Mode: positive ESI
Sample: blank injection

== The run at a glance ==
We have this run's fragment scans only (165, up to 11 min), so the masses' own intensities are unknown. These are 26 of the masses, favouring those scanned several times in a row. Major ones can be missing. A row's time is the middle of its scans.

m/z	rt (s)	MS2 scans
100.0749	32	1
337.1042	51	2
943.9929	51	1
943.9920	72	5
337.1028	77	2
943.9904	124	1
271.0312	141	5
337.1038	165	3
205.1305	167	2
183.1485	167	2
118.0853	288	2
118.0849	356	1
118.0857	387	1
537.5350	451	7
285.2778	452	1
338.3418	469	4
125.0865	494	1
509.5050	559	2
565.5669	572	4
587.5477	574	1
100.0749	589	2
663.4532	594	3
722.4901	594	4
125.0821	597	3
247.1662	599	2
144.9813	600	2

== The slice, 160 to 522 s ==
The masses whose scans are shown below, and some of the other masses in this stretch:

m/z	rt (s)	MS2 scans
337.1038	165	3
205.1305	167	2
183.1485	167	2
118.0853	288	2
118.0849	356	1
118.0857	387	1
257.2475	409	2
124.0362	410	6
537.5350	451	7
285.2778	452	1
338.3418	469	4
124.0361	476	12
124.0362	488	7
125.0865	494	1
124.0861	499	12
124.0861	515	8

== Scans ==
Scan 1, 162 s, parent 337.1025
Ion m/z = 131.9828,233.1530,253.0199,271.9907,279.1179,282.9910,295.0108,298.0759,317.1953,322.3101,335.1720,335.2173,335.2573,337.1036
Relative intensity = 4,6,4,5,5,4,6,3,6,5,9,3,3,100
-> Best ion formula, uncertain: C18H18NaO5+. Another ion of the same compound would help confirm this.

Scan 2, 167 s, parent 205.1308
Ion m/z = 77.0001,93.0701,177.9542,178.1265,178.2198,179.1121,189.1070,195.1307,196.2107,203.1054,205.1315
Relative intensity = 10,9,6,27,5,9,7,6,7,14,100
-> Ion formula C10H18N2NaO+; adduct and structure open. A better scan would help confirm this.

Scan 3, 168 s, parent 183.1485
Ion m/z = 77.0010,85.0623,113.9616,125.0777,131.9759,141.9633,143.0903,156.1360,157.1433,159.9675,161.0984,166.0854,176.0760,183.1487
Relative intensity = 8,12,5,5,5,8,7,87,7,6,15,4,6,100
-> Ion formula C10H19N2O+; adduct and structure open. A better scan would help confirm this. Much of the strong signal is not assigned to this ion.

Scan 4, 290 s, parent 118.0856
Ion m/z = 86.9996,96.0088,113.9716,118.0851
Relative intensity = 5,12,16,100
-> Ion formula C5H12NO2+; adduct and structure open. A better scan would help confirm this.

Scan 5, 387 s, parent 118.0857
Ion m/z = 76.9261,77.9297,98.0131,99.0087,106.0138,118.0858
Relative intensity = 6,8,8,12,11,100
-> Best ion formula, uncertain: C5H12NO2+.

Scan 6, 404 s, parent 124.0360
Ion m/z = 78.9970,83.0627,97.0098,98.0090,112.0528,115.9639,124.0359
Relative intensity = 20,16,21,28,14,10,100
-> Best ion formula, uncertain: C4H7NNaO2+. A better scan would help confirm this.

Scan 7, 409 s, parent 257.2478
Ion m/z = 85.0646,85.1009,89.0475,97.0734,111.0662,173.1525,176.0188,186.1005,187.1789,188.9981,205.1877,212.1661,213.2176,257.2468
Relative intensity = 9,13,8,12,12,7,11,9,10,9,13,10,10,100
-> Best ion formula, uncertain: C16H33O2+.

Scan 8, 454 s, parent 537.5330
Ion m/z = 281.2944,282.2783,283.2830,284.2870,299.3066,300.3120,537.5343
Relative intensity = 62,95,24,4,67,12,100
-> Tentatively N-[2-(hexadecanoylamino)ethyl]hexadecanamide, CCCCCCCCCCCCCCCC(=O)NCCNC(=O)CCCCCCCCCCCCCCC or a related isomer (C34H68N2O2, [M+H]+). Confidence 0.66.
Peak formulas, by exact mass: 537.5343: C34H69N2O2+ precursor; 299.3066: C18H39N2O+; 282.2783: C18H36NO+; 281.2944: C18H37N2+

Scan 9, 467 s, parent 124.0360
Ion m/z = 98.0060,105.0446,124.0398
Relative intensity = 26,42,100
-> Best ion formula, uncertain: C4H7NNaO2+. A better scan would help confirm this.

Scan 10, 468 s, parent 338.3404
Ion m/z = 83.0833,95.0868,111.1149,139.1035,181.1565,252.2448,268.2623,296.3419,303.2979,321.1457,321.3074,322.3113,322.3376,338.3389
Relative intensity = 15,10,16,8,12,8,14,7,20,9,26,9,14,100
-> Ion formula C22H44NO+; adduct and structure open. A better scan would help confirm this.

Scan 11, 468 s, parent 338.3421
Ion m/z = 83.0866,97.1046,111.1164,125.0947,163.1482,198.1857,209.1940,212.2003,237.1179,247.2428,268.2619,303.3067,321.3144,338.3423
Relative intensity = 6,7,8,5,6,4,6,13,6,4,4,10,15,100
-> Likely formula C22H43NO ([M+H]+, ion C22H44NO+).

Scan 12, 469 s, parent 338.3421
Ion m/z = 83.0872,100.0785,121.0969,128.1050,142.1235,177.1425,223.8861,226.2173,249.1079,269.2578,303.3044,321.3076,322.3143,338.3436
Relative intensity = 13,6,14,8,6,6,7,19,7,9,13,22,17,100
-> Ion formula C22H44NO+; adduct and structure open. A better scan would help confirm this.

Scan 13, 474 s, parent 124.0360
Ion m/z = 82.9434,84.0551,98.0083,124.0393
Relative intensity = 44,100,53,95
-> Best ion formula, uncertain: C4H7NNaO2+. A better scan would help confirm this.

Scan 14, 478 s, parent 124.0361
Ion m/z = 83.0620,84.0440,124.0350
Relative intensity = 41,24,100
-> Best ion formula, uncertain: C4H7NNaO2+. A better scan would help confirm this.

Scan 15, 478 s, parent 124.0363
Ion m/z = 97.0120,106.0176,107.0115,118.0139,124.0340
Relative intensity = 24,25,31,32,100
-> Best ion formula, uncertain: C4H7NNaO2+. A better scan would help confirm this.

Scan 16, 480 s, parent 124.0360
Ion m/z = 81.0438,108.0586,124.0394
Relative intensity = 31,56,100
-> Best ion formula, uncertain: C4H7NNaO2+. A better scan would help confirm this.

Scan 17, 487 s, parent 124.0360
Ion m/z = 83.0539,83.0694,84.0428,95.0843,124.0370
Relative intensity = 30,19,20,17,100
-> Best ion formula, uncertain: C4H7NNaO2+. A better scan would help confirm this.

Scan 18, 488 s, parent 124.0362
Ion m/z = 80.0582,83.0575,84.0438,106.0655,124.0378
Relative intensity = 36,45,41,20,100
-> Best ion formula, uncertain: C4H7NNaO2+. A better scan would help confirm this.

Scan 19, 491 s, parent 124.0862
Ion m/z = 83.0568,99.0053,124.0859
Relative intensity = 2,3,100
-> Best ion formula, uncertain: C6H10N3+. A better scan would help confirm this.

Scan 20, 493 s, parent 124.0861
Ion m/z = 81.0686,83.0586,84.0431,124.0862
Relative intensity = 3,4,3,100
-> Best ion formula, uncertain: C6H10N3+. A better scan would help confirm this.

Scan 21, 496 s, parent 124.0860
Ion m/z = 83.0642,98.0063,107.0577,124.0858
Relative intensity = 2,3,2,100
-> Ion formula C6H10N3+; adduct and structure open. A better scan would help confirm this.

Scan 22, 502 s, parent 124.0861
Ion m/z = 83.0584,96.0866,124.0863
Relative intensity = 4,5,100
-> Best ion formula, uncertain: C6H10N3+. A better scan would help confirm this.

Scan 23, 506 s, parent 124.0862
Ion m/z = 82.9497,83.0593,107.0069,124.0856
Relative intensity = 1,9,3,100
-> Ion formula C6H10N3+; adduct and structure open. A better scan would help confirm this. Confidence 0.97.
Peak formulas, by exact mass: 124.0856: C6H10N3+ precursor; 83.0593: C4H7N2+

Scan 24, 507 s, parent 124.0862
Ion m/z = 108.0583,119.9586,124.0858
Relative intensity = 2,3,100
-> Best ion formula, uncertain: C6H10N3+. A better scan would help confirm this.

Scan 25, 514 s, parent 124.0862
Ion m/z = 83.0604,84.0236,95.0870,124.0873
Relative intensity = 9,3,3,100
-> Ion formula C6H10N3+; adduct and structure open. A better scan would help confirm this. Confidence 0.98.
Peak formulas, by exact mass: 124.0873: C6H10N3+ precursor; 83.0604: C4H7N2+

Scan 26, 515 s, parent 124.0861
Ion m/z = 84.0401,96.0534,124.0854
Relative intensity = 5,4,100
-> Ion formula C6H10N3+; adduct and structure open. A better scan would help confirm this.

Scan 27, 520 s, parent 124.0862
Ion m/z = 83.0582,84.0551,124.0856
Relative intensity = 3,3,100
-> Best ion formula, uncertain: C6H10N3+. A better scan would help confirm this. Confidence 0.86.
Peak formulas, by exact mass: 124.0856: C6H10N3+ precursor; 84.0551: C3H6N3+

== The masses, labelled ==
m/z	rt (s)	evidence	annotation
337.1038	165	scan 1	tentatively C18H18NaO5+
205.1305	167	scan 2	probably C10H18N2NaO+
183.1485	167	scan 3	probably C10H19N2O+ (the spectrum may be mixed)
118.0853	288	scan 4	probably C5H12NO2+
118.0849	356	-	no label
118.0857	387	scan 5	tentatively C5H12NO2+
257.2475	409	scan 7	tentatively C16H33O2+
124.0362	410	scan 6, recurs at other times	tentatively C4H7NNaO2+ (perhaps background, or a peak's tail)
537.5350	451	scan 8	tentatively N-[2-(hexadecanoylamino)ethyl]hexadecanamide or an isomer, C34H68N2O2 [M+H]+, usually a lab contaminant
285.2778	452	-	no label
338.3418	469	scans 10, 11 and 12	probably C22H43NO [M+H]+
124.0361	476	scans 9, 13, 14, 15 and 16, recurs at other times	tentatively C4H7NNaO2+ (perhaps background, or a peak's tail)
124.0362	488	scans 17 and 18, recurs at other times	tentatively C4H7NNaO2+ (perhaps background, or a peak's tail)
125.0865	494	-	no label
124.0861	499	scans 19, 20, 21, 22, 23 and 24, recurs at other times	tentatively C6H10N3+ (perhaps background, or a peak's tail)
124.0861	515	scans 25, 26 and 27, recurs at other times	probably C6H10N3+ (perhaps background, or a peak's tail)